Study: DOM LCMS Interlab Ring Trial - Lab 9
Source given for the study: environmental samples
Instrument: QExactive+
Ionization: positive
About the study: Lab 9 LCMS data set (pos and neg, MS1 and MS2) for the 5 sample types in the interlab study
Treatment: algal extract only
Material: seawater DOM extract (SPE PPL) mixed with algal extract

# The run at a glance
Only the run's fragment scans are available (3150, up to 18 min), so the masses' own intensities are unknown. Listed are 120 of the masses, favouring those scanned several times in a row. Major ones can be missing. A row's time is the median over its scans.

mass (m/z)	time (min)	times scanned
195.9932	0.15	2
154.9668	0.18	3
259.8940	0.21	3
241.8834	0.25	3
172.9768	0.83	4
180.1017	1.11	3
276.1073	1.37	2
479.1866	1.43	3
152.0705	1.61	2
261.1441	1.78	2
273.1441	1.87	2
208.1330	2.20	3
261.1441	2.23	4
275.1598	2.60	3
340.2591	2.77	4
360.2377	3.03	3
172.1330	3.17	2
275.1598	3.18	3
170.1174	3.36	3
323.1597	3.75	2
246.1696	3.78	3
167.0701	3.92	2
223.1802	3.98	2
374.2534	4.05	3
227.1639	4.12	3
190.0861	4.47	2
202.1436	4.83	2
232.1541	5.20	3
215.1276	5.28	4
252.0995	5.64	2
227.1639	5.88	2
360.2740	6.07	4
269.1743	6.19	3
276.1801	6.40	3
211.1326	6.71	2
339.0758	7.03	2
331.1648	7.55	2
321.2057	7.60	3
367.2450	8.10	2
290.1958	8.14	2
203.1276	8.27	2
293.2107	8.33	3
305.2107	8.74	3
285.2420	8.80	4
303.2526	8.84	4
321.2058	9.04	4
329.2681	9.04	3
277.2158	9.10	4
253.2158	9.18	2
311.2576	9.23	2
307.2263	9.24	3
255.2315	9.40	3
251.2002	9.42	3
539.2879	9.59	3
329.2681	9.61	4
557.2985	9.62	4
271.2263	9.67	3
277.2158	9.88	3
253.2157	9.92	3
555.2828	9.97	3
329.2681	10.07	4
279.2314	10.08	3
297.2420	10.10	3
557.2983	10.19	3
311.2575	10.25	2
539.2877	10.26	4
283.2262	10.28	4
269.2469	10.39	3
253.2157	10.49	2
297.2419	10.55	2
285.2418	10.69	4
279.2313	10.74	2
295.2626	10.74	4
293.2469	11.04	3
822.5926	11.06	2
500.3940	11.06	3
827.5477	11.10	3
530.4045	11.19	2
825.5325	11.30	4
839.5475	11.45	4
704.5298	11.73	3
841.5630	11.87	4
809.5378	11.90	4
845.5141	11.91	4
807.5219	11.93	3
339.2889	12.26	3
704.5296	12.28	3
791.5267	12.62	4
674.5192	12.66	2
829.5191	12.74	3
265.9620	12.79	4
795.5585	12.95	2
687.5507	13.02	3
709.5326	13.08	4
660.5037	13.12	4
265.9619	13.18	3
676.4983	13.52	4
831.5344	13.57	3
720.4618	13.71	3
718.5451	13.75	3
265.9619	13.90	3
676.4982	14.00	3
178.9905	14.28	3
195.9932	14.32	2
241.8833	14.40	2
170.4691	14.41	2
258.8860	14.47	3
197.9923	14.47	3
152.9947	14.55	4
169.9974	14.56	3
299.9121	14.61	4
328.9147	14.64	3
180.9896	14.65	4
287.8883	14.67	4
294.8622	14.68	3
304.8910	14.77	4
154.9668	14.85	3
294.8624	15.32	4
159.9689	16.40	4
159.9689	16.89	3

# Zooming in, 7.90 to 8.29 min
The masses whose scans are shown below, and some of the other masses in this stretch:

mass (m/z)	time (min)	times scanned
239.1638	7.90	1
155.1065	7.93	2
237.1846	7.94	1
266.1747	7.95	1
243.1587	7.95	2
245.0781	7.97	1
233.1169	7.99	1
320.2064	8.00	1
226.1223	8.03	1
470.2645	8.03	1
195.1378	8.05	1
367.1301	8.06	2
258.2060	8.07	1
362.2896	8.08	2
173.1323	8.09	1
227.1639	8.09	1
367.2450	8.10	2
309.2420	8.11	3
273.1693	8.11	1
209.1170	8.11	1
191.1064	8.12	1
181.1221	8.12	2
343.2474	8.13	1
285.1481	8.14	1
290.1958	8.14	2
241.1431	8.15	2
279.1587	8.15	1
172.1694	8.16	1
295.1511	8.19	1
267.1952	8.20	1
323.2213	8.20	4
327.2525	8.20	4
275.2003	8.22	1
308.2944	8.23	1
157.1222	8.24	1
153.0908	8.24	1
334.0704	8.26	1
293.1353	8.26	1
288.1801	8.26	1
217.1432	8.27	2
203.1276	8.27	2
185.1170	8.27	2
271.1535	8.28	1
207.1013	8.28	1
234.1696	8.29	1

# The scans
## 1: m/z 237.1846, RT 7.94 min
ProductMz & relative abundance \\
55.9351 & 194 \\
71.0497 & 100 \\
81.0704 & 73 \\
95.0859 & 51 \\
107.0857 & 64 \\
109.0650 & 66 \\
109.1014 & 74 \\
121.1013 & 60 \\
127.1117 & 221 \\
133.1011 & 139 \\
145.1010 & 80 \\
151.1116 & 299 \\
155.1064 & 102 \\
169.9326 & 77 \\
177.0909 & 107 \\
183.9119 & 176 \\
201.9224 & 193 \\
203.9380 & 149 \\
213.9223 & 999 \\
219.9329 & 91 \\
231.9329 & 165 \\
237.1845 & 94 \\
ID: Ion formula C15H25O2+; adduct and structure open. Much of the strong signal is not assigned to this ion.

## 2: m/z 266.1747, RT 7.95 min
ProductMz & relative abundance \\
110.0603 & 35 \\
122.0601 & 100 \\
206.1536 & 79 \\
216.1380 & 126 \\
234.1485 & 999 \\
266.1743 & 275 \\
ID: C15H24NO3+; most likely C15H23NO3 as [M+H]+. No structure assigned.
Annotated peaks: m/z 266.1743 C15H24NO3+ (precursor); m/z 234.1485 C14H20NO2+ (CH4O lost); m/z 216.1380 C14H18NO+; m/z 206.1536 C13H20NO+ (C2H4O2 lost); m/z 122.0601 C7H8NO+

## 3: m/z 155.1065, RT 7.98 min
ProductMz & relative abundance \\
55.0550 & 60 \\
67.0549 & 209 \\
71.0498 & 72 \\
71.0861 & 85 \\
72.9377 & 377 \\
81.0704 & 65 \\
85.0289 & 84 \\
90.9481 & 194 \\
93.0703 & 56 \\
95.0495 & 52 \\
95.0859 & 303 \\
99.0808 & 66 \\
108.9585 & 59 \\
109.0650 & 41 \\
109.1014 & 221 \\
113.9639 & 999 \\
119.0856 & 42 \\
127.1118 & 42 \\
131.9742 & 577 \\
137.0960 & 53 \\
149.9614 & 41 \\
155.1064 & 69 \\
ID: C9H15O2+; most likely C9H14O2 as [M+H]+. No structure assigned. Much of the strong signal is not assigned to this ion.

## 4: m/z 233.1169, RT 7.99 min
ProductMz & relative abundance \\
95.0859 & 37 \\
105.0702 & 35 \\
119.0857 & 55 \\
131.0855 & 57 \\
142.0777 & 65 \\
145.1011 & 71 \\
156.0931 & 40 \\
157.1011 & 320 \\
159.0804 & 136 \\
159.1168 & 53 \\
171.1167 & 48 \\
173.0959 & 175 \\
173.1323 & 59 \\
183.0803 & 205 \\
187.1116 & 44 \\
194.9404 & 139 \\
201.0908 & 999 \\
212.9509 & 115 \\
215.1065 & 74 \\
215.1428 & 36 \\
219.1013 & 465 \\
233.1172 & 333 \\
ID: Ion formula C14H17O3+; adduct and structure open.
Annotated peaks: m/z 233.1172 C14H17O3+ (precursor); m/z 219.1013 C13H15O3+ (CH2 lost); m/z 215.1065 C14H15O2+ (H2O lost); m/z 201.0908 C13H13O2+ (CH4O lost); m/z 187.1116 C13H15O+ (CH2O2 lost); m/z 183.0803 C13H11O+; m/z 173.0959 C12H13O+ (C2H4O2 lost); m/z 171.1167 C13H15+ (CH2O3 lost); m/z 159.1168 C12H15+ (C2H2O3 lost); m/z 159.0804 C11H11O+ (C3H6O2 lost); m/z 157.1011 C12H13+ (C2H4O3 lost); m/z 145.1011 C11H13+ (C3H4O3 lost); m/z 131.0855 C10H11+; m/z 119.0857 C9H11+

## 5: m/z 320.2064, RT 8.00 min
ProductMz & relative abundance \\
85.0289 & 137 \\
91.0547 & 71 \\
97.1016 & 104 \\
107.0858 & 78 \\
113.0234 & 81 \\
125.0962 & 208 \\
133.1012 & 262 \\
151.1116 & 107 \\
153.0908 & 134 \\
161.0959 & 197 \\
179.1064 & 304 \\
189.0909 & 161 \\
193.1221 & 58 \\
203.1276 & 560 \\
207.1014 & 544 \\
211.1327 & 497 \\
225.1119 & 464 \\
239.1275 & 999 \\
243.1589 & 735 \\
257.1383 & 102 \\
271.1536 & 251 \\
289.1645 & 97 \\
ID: C15H30NO6+; most likely C15H26O6 as [M+NH4]+. No structure assigned.
Annotated peaks: m/z 289.1645 C14H25O6+ (CH5N lost); m/z 271.1536 C14H23O5+; m/z 257.1383 C13H21O5+; m/z 243.1589 C13H23O4+ (C2H7NO2 lost); m/z 239.1275 C13H19O4+; m/z 225.1119 C12H17O4+; m/z 211.1327 C12H19O3+; m/z 207.1014 C12H15O3+; m/z 203.1276 C10H19O4+; m/z 193.1221 C12H17O2+; m/z 189.0909 C12H13O2+; m/z 161.0959 C11H13O+; m/z 153.0908 C9H13O2+; m/z 151.1116 C10H15O+; m/z 133.1012 C10H13+; m/z 125.0962 C8H13O+; m/z 113.0234 C5H5O3+; m/z 107.0858 C8H11+; m/z 97.1016 C7H13+; m/z 91.0547 C7H7+; m/z 85.0289 C4H5O2+

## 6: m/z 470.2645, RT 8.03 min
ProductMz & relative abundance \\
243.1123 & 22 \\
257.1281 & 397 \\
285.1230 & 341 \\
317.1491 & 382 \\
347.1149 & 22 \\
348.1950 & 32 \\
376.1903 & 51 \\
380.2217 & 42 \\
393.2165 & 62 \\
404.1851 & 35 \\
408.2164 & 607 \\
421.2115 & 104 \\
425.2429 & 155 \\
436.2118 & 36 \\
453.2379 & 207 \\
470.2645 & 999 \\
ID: Ion formula C26H36N3O5+; adduct and structure open.

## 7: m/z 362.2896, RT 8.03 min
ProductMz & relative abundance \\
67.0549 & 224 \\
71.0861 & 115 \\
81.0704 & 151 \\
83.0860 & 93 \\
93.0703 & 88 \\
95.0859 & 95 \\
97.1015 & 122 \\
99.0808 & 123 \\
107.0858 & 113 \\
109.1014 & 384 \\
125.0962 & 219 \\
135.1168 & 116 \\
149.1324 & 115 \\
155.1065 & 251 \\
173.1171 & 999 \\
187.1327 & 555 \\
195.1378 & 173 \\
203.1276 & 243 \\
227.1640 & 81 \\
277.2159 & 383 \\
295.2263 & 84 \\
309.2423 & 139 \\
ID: C19H40NO5+; most likely C19H36O5 as [M+NH4]+. No structure assigned. Class: Fatty Acyls.
Annotated peaks: m/z 309.2423 C19H33O3+ (2 H2O + NH3 lost); m/z 295.2263 C18H31O3+; m/z 277.2159 C18H29O2+; m/z 203.1276 C10H19O4+; m/z 195.1378 C12H19O2+; m/z 187.1327 C10H19O3+; m/z 173.1171 C9H17O3+; m/z 155.1065 C9H15O2+; m/z 149.1324 C11H17+; m/z 135.1168 C10H15+; m/z 125.0962 C8H13O+; m/z 109.1014 C8H13+; m/z 107.0858 C8H11+; m/z 99.0808 C6H11O+; m/z 97.1015 C7H13+; m/z 95.0859 C7H11+; m/z 93.0703 C7H9+; m/z 83.0860 C6H11+; m/z 81.0704 C6H9+; m/z 71.0861 C5H11+; m/z 67.0549 C5H7+

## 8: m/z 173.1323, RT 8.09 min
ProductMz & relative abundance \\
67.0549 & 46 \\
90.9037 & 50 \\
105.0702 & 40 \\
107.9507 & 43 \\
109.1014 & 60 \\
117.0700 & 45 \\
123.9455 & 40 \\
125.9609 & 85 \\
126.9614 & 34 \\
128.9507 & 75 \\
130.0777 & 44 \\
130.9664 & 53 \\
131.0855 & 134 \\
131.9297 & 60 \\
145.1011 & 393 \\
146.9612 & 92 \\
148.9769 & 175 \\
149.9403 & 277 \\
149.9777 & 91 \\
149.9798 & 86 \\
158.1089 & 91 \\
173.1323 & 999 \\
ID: Tentative composition C13H17+.

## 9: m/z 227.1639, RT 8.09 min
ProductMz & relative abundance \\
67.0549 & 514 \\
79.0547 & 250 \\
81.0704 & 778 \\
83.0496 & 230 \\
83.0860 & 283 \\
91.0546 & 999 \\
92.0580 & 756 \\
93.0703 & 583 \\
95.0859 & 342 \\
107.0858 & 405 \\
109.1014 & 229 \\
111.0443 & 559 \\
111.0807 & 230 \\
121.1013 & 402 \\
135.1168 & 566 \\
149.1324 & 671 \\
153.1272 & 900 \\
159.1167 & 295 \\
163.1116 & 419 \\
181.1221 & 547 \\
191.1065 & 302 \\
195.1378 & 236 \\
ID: C13H23O3+; most likely C13H22O3 as [M+H]+. No structure assigned.
Annotated peaks: m/z 195.1378 C12H19O2+ (CH4O lost); m/z 181.1221 C11H17O2+ (C2H6O lost); m/z 163.1116 C11H15O+; m/z 159.1167 C12H15+; m/z 153.1272 C10H17O+ (C3H6O2 lost); m/z 149.1324 C11H17+ (C2H6O3 lost); m/z 135.1168 C10H15+ (C3H8O3 lost); m/z 121.1013 C9H13+; m/z 111.0807 C7H11O+; m/z 111.0443 C6H7O2+; m/z 109.1014 C8H13+; m/z 107.0858 C8H11+; m/z 95.0859 C7H11+; m/z 93.0703 C7H9+; m/z 91.0546 C7H7+; m/z 83.0860 C6H11+; m/z 83.0496 C5H7O+; m/z 81.0704 C6H9+; m/z 79.0547 C6H7+; m/z 67.0549 C5H7+

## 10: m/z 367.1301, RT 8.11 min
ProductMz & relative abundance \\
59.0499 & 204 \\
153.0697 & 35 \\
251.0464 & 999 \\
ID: C18H24O6P+; most likely C18H23O6P as [M+H]+. No structure assigned. Class: Organic phosphoric acids and derivatives.
Annotated peaks: m/z 251.0464 C12H12O4P+; m/z 59.0499 C3H7O+

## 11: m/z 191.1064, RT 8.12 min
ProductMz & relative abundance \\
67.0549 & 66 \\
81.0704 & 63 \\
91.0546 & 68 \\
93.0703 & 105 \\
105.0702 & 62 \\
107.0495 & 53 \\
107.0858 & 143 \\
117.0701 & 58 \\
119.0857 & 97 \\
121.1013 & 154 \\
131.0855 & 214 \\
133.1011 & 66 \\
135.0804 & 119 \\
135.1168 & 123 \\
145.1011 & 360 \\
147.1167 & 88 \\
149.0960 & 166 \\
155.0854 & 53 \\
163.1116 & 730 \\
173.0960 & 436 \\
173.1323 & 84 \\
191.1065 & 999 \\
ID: Ion formula C12H15O2+; adduct and structure open.
Annotated peaks: m/z 191.1065 C12H15O2+ (precursor); m/z 173.0960 C12H13O+ (H2O lost); m/z 163.1116 C11H15O+ (CO lost); m/z 155.0854 C12H11+ (2 H2O lost); m/z 149.0960 C10H13O+ (C2H2O lost); m/z 147.1167 C11H15+ (CO2 lost); m/z 145.1011 C11H13+ (CH2O2 lost); m/z 135.1168 C10H15+ (C2O2 lost); m/z 135.0804 C9H11O+ (C3H4O lost); m/z 133.1011 C10H13+ (C2H2O2 lost); m/z 131.0855 C10H11+ (C2H4O2 lost); m/z 121.1013 C9H13+ (C3H2O2 lost); m/z 119.0857 C9H11+ (C3H4O2 lost); m/z 117.0701 C9H9+ (C3H6O2 lost); m/z 107.0858 C8H11+ (C4H4O2 lost); m/z 107.0495 C7H7O+ (C5H8O lost); m/z 105.0702 C8H9+ (C4H6O2 lost); m/z 93.0703 C7H9+ (C5H6O2 lost); m/z 91.0546 C7H7+; m/z 81.0704 C6H9+; m/z 67.0549 C5H7+

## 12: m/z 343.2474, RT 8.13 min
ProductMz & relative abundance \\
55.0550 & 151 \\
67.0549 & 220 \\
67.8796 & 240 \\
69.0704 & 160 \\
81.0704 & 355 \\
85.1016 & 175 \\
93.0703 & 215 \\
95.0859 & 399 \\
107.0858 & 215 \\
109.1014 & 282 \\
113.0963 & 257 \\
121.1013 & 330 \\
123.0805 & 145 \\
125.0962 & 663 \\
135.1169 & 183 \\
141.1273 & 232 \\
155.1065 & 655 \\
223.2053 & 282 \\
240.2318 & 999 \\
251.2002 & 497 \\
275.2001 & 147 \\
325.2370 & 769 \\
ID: C19H35O5+; most likely C19H34O5 as [M+H]+. No structure assigned.
Annotated peaks: m/z 325.2370 C19H33O4+ (H2O lost); m/z 275.2001 C18H27O2+; m/z 251.2002 C16H27O2+ (C3H8O3 lost); m/z 223.2053 C15H27O+; m/z 155.1065 C9H15O2+; m/z 141.1273 C9H17O+; m/z 135.1169 C10H15+; m/z 125.0962 C8H13O+; m/z 123.0805 C8H11O+; m/z 121.1013 C9H13+; m/z 113.0963 C7H13O+; m/z 109.1014 C8H13+; m/z 107.0858 C8H11+; m/z 95.0859 C7H11+; m/z 93.0703 C7H9+; m/z 85.1016 C6H13+; m/z 81.0704 C6H9+; m/z 69.0704 C5H9+; m/z 67.0549 C5H7+; m/z 55.0550 C4H7+

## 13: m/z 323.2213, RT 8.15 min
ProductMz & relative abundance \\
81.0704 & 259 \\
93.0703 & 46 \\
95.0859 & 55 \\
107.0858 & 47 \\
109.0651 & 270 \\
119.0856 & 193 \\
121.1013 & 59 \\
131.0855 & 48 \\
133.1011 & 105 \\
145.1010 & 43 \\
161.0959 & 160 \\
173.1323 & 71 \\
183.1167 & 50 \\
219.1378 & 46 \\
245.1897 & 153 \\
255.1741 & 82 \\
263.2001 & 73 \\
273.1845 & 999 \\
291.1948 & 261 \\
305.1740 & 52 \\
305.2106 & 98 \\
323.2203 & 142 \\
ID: Ion formula C19H31O4+; adduct and structure open.
Annotated peaks: m/z 323.2203 C19H31O4+ (precursor); m/z 273.1845 C18H25O2+; m/z 263.2001 C17H27O2+ (C2H4O2 lost); m/z 255.1741 C18H23O+; m/z 245.1897 C17H25O+ (C2H6O3 lost); m/z 219.1378 C14H19O2+; m/z 173.1323 C13H17+; m/z 161.0959 C11H13O+; m/z 145.1010 C11H13+; m/z 133.1011 C10H13+; m/z 131.0855 C10H11+; m/z 121.1013 C9H13+; m/z 119.0856 C9H11+; m/z 109.0651 C7H9O+; m/z 107.0858 C8H11+; m/z 95.0859 C7H11+; m/z 93.0703 C7H9+; m/z 81.0704 C6H9+

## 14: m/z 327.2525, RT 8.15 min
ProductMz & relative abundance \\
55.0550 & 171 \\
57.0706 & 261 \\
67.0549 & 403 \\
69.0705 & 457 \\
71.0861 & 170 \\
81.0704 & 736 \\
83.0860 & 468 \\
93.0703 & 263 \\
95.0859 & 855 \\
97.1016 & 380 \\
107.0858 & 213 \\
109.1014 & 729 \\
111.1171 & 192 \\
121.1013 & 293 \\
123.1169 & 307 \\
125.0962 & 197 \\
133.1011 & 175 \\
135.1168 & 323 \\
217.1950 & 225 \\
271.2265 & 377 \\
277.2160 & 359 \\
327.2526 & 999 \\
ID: Ion formula C19H35O4+; adduct and structure open.
Annotated peaks: m/z 327.2526 C19H35O4+ (precursor); m/z 277.2160 C18H29O2+; m/z 271.2265 C16H31O3+ (C3H4O lost); m/z 217.1950 C16H25+; m/z 135.1168 C10H15+; m/z 133.1011 C10H13+; m/z 125.0962 C8H13O+; m/z 123.1169 C9H15+; m/z 121.1013 C9H13+; m/z 111.1171 C8H15+; m/z 109.1014 C8H13+; m/z 107.0858 C8H11+; m/z 97.1016 C7H13+; m/z 95.0859 C7H11+; m/z 93.0703 C7H9+; m/z 83.0860 C6H11+; m/z 81.0704 C6H9+; m/z 71.0861 C5H11+; m/z 69.0705 C5H9+; m/z 67.0549 C5H7+; m/z 57.0706 C4H9+; m/z 55.0550 C4H7+

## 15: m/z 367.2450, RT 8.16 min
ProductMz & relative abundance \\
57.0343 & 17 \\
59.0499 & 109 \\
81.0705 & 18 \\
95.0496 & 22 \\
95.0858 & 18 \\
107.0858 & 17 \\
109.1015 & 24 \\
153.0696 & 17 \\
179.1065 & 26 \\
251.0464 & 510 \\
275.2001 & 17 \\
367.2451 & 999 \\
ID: Appears at about the same time as scan 7, and together they fit one molecule, C19H36O5, as [M+NH4]+ there and [M+Na]+ here. That would make the ion C19H36NaO5+.

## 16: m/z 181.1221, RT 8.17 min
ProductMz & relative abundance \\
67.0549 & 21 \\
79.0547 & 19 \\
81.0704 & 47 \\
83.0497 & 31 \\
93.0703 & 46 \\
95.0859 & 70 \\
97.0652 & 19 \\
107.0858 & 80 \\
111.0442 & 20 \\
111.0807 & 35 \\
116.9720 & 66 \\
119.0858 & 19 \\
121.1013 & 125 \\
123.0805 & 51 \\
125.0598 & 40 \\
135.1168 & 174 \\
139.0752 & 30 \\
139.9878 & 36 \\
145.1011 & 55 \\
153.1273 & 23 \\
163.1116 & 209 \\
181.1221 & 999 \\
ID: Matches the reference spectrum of Dihydroactinidiolide. Formula C11H16O2, ion [M+H]+, structure CC1(C)CCCC2(C)OC(=O)C=C12. Belongs to Organoheterocyclic compounds > Benzofurans.
Annotated peaks: m/z 181.1221 C11H17O2+ (precursor); m/z 163.1116 C11H15O+ (H2O lost); m/z 153.1273 C10H17O+ (CO lost); m/z 145.1011 C11H13+ (2 H2O lost); m/z 139.0752 C8H11O2+ (C3H6 lost); m/z 135.1168 C10H15+ (CH2O2 lost); m/z 125.0598 C7H9O2+ (C4H8 lost); m/z 123.0805 C8H11O+ (C3H6O lost); m/z 121.1013 C9H13+ (C2H4O2 lost); m/z 119.0858 C9H11+ (C2H6O2 lost); m/z 111.0442 C6H7O2+ (C5H10 lost); m/z 107.0858 C8H11+ (C3H6O2 lost); m/z 97.0652 C6H9O+ (C5H8O lost); m/z 95.0859 C7H11+ (C4H6O2 lost); m/z 93.0703 C7H9+ (C4H8O2 lost); m/z 81.0704 C6H9+; m/z 79.0547 C6H7+; m/z 67.0549 C5H7+

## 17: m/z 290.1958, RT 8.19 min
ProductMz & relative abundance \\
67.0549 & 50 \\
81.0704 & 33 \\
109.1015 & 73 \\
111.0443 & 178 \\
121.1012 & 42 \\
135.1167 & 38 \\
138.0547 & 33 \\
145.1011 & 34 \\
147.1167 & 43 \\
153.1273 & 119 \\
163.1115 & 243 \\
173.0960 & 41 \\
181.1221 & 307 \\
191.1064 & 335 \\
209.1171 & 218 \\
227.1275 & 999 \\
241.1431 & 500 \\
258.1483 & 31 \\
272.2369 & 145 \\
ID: C14H28NO5+; most likely C14H24O5 as [M+NH4]+. No structure assigned.
Annotated peaks: m/z 241.1431 C13H21O4+; m/z 227.1275 C12H19O4+; m/z 209.1171 C12H17O3+; m/z 191.1064 C12H15O2+; m/z 181.1221 C11H17O2+; m/z 173.0960 C12H13O+; m/z 163.1115 C11H15O+; m/z 153.1273 C10H17O+; m/z 147.1167 C11H15+; m/z 121.1012 C9H13+; m/z 111.0443 C6H7O2+; m/z 109.1015 C8H13+; m/z 67.0549 C5H7+

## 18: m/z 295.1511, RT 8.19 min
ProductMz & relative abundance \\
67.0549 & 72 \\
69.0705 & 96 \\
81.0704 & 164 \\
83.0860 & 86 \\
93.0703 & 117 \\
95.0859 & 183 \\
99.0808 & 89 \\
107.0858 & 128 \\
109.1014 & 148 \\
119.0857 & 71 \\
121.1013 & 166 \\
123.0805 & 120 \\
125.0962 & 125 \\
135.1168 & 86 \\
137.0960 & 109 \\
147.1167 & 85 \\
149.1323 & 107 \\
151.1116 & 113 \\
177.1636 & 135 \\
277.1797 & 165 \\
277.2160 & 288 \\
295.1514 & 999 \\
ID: Comes out with scan 17, and together they fit one molecule, C14H24O5, as [M+NH4]+ there and [M+Na]+ here. So this ion is probably C14H24NaO5+.
Annotated peaks: m/z 295.1514 C14H24NaO5+ (precursor); m/z 177.1636 C13H21+; m/z 151.1116 C10H15O+; m/z 149.1323 C11H17+; m/z 147.1167 C11H15+; m/z 137.0960 C9H13O+; m/z 135.1168 C10H15+; m/z 125.0962 C8H13O+; m/z 123.0805 C8H11O+; m/z 121.1013 C9H13+; m/z 119.0857 C9H11+; m/z 109.1014 C8H13+; m/z 107.0858 C8H11+; m/z 99.0808 C6H11O+; m/z 95.0859 C7H11+; m/z 93.0703 C7H9+; m/z 83.0860 C6H11+; m/z 81.0704 C6H9+; m/z 69.0705 C5H9+; m/z 67.0549 C5H7+

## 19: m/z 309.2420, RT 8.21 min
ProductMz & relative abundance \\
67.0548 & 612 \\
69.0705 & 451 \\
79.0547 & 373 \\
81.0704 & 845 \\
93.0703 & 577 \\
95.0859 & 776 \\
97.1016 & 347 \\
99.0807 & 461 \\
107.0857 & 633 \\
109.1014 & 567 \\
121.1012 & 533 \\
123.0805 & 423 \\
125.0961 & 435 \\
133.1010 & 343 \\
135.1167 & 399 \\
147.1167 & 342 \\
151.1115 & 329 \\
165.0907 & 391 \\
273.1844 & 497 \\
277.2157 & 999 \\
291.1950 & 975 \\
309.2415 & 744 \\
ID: Ion formula C19H33O3+; adduct and structure open. Class: Fatty Acyls.
Annotated peaks: m/z 309.2415 C19H33O3+ (precursor); m/z 277.2157 C18H29O2+ (CH4O lost); m/z 165.0907 C10H13O2+; m/z 151.1115 C10H15O+; m/z 147.1167 C11H15+; m/z 135.1167 C10H15+; m/z 133.1010 C10H13+; m/z 125.0961 C8H13O+; m/z 123.0805 C8H11O+; m/z 121.1012 C9H13+; m/z 109.1014 C8H13+; m/z 107.0857 C8H11+; m/z 99.0807 C6H11O+; m/z 97.1016 C7H13+; m/z 95.0859 C7H11+; m/z 93.0703 C7H9+; m/z 81.0704 C6H9+; m/z 79.0547 C6H7+; m/z 69.0705 C5H9+; m/z 67.0548 C5H7+

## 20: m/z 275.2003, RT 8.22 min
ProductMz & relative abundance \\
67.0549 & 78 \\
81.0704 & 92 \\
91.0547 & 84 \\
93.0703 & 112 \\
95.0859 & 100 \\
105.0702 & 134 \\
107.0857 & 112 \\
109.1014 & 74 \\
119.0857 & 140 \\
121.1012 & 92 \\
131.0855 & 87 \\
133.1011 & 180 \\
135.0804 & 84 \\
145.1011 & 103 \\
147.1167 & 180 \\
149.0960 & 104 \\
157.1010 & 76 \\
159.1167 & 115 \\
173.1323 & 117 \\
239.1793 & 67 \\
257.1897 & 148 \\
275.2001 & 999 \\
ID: Ion formula C18H27O2+; adduct and structure open. Class: Fatty Acyls.
Annotated peaks: m/z 275.2001 C18H27O2+ (precursor); m/z 257.1897 C18H25O+ (H2O lost); m/z 239.1793 C18H23+ (2 H2O lost); m/z 173.1323 C13H17+; m/z 159.1167 C12H15+; m/z 157.1010 C12H13+; m/z 149.0960 C10H13O+; m/z 147.1167 C11H15+; m/z 145.1011 C11H13+; m/z 135.0804 C9H11O+; m/z 133.1011 C10H13+; m/z 131.0855 C10H11+; m/z 121.1012 C9H13+; m/z 119.0857 C9H11+; m/z 109.1014 C8H13+; m/z 107.0857 C8H11+; m/z 105.0702 C8H9+; m/z 95.0859 C7H11+; m/z 93.0703 C7H9+; m/z 91.0547 C7H7+; m/z 81.0704 C6H9+; m/z 67.0549 C5H7+

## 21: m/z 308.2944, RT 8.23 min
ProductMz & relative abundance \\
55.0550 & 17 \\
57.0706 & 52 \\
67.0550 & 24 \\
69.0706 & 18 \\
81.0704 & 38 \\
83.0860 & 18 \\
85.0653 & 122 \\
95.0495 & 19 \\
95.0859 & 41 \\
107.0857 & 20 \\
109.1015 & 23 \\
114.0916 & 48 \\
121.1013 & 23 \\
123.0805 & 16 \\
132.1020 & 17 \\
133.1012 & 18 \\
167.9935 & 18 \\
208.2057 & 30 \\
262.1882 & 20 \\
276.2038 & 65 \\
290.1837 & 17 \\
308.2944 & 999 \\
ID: Tentative composition C20H38NO+.
Annotated peaks: m/z 308.2944 C20H38NO+ (precursor); m/z 208.2057 C14H26N+; m/z 133.1012 C10H13+; m/z 123.0805 C8H11O+; m/z 121.1013 C9H13+; m/z 114.0916 C6H12NO+; m/z 109.1015 C8H13+; m/z 107.0857 C8H11+; m/z 95.0859 C7H11+; m/z 95.0495 C6H7O+; m/z 85.0653 C5H9O+; m/z 83.0860 C6H11+; m/z 81.0704 C6H9+; m/z 69.0706 C5H9+; m/z 67.0550 C5H7+; m/z 57.0706 C4H9+; m/z 55.0550 C4H7+

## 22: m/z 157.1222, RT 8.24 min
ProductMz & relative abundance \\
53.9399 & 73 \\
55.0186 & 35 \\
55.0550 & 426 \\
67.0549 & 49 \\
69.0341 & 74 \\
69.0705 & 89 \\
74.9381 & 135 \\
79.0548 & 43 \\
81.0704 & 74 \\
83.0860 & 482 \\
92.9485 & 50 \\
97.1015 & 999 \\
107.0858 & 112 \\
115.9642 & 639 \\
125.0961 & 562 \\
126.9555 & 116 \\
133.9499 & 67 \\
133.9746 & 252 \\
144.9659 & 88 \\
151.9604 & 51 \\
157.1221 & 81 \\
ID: C9H17O2+; most likely C9H16O2 as [M+H]+. No structure assigned.
Annotated peaks: m/z 157.1221 C9H17O2+ (precursor); m/z 125.0961 C8H13O+ (CH4O lost); m/z 107.0858 C8H11+; m/z 97.1015 C7H13+ (C2H4O2 lost); m/z 83.0860 C6H11+ (C3H6O2 lost); m/z 81.0704 C6H9+ (C3H8O2 lost); m/z 79.0548 C6H7+; m/z 69.0705 C5H9+ (C4H8O2 lost); m/z 69.0341 C4H5O+ (C5H12O lost); m/z 67.0549 C5H7+ (C4H10O2 lost); m/z 55.0550 C4H7+

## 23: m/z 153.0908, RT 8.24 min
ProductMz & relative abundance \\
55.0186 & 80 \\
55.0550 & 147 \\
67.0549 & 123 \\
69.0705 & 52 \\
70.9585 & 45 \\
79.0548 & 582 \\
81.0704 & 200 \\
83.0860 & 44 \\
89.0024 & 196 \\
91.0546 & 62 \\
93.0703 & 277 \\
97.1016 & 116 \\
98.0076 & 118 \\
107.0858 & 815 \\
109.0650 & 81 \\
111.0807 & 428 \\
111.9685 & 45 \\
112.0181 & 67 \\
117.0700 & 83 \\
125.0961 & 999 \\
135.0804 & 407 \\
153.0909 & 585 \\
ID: Ion formula C9H13O2+; adduct and structure open. Possibly formed in the source.
Annotated peaks: m/z 153.0909 C9H13O2+ (precursor); m/z 135.0804 C9H11O+ (H2O lost); m/z 125.0961 C8H13O+ (CO lost); m/z 117.0700 C9H9+ (2 H2O lost); m/z 111.0807 C7H11O+ (C2H2O lost); m/z 109.0650 C7H9O+ (C2H4O lost); m/z 107.0858 C8H11+ (CH2O2 lost); m/z 97.1016 C7H13+ (C2O2 lost); m/z 93.0703 C7H9+ (C2H4O2 lost); m/z 91.0546 C7H7+ (C2H6O2 lost); m/z 83.0860 C6H11+ (C3H2O2 lost); m/z 81.0704 C6H9+ (C3H4O2 lost); m/z 79.0548 C6H7+ (C3H6O2 lost); m/z 69.0705 C5H9+ (C4H4O2 lost); m/z 67.0549 C5H7+ (C4H6O2 lost); m/z 55.0550 C4H7+ (C5H6O2 lost); m/z 55.0186 C3H3O+ (C6H10O lost)

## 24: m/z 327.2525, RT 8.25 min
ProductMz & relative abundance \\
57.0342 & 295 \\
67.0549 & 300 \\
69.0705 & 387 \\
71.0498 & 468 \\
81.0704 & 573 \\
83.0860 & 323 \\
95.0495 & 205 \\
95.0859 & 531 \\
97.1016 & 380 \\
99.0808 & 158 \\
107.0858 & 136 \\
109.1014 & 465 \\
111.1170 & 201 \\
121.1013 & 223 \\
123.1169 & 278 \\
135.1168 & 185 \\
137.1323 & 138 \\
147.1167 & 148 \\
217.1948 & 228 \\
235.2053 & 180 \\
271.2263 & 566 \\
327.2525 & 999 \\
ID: Ion formula C19H35O4+; adduct and structure open.
Annotated peaks: m/z 327.2525 C19H35O4+ (precursor); m/z 271.2263 C16H31O3+ (C3H4O lost); m/z 235.2053 C16H27O+ (C3H8O3 lost); m/z 217.1948 C16H25+; m/z 147.1167 C11H15+; m/z 137.1323 C10H17+; m/z 135.1168 C10H15+; m/z 123.1169 C9H15+; m/z 121.1013 C9H13+; m/z 111.1170 C8H15+; m/z 109.1014 C8H13+; m/z 107.0858 C8H11+; m/z 99.0808 C6H11O+; m/z 97.1016 C7H13+; m/z 95.0859 C7H11+; m/z 95.0495 C6H7O+; m/z 83.0860 C6H11+; m/z 81.0704 C6H9+; m/z 71.0498 C4H7O+; m/z 69.0705 C5H9+; m/z 67.0549 C5H7+; m/z 57.0342 C3H5O+

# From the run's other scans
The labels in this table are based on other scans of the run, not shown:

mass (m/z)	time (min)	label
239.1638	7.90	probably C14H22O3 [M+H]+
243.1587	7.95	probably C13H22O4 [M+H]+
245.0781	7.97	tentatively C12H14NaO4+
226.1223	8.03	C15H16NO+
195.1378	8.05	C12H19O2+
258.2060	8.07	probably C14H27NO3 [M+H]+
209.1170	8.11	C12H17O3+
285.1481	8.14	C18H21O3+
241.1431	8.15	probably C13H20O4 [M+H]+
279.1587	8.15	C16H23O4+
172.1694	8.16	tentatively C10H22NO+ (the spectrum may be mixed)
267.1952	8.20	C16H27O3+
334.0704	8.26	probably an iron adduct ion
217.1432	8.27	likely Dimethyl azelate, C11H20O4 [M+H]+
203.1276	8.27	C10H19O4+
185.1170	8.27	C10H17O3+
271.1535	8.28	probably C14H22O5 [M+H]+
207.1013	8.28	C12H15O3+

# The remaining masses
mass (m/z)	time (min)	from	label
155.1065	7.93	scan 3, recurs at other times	probably C9H14O2 [M+H]+ (the spectrum may be mixed) (perhaps background, or a peak's tail)
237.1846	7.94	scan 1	probably C15H25O2+ (the spectrum may be mixed)
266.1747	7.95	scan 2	probably C15H23NO3 [M+H]+
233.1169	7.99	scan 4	C14H17O3+
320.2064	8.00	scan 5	probably C15H26O6 [M+NH4]+
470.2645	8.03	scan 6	probably C26H36N3O5+
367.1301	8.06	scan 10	probably C18H23O6P [M+H]+
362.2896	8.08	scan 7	probably C19H36O5 [M+NH4]+
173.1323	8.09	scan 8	tentatively C13H17+
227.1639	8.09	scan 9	probably C13H22O3 [M+H]+
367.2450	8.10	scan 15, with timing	probably [M+Na]+ of the molecule that gives 362.2896 (C19H36O5)
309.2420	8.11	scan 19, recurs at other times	C19H33O3+ (perhaps background, or a peak's tail)
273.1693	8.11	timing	probably [M+H]+ of the molecule that gives 290.1958 (C14H24O5)
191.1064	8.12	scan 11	C12H15O2+
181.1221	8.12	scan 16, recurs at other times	putatively Dihydroactinidiolide, C11H16O2 [M+H]+ (perhaps background, or a peak's tail)
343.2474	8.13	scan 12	probably C19H34O5 [M+H]+
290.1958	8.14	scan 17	probably C14H24O5 [M+NH4]+
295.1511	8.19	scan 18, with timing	probably [M+Na]+ of the molecule that gives 290.1958 (C14H24O5)
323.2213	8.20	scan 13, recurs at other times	C19H31O4+ (perhaps background, or a peak's tail)
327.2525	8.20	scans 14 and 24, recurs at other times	C19H35O4+ (perhaps background, or a peak's tail)
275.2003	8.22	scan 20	C18H27O2+
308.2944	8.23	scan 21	tentatively C20H38NO+
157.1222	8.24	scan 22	probably C9H16O2 [M+H]+
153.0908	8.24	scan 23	C9H13O2+
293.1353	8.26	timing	probably [M+Na]+ of the molecule that gives 271.1535 (C14H22O5)
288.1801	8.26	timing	probably [M+NH4]+ of the molecule that gives 271.1535 (C14H22O5)
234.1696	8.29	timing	probably [M+NH4]+ of the molecule that gives 217.1432 (likely Dimethyl azelate)

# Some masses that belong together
- At 8.08 min, 2 masses probably come from one molecule, C19H36O5: 362.2896 [M+NH4]+ and 367.2450 [M+Na]+.
- At 8.14 min, 3 masses probably come from one molecule, C14H24O5: 290.1958 [M+NH4]+, 273.1693 [M+H]+ and 295.1511 [M+Na]+.
- At 8.27 min, 2 masses probably come from one molecule, likely Dimethyl azelate (C11H20O4): 217.1432 [M+H]+ and 234.1696 [M+NH4]+.
- At 8.28 min, 3 masses probably come from one molecule, C14H22O5: 271.1535 [M+H]+, 293.1353 [M+Na]+ and 288.1801 [M+NH4]+.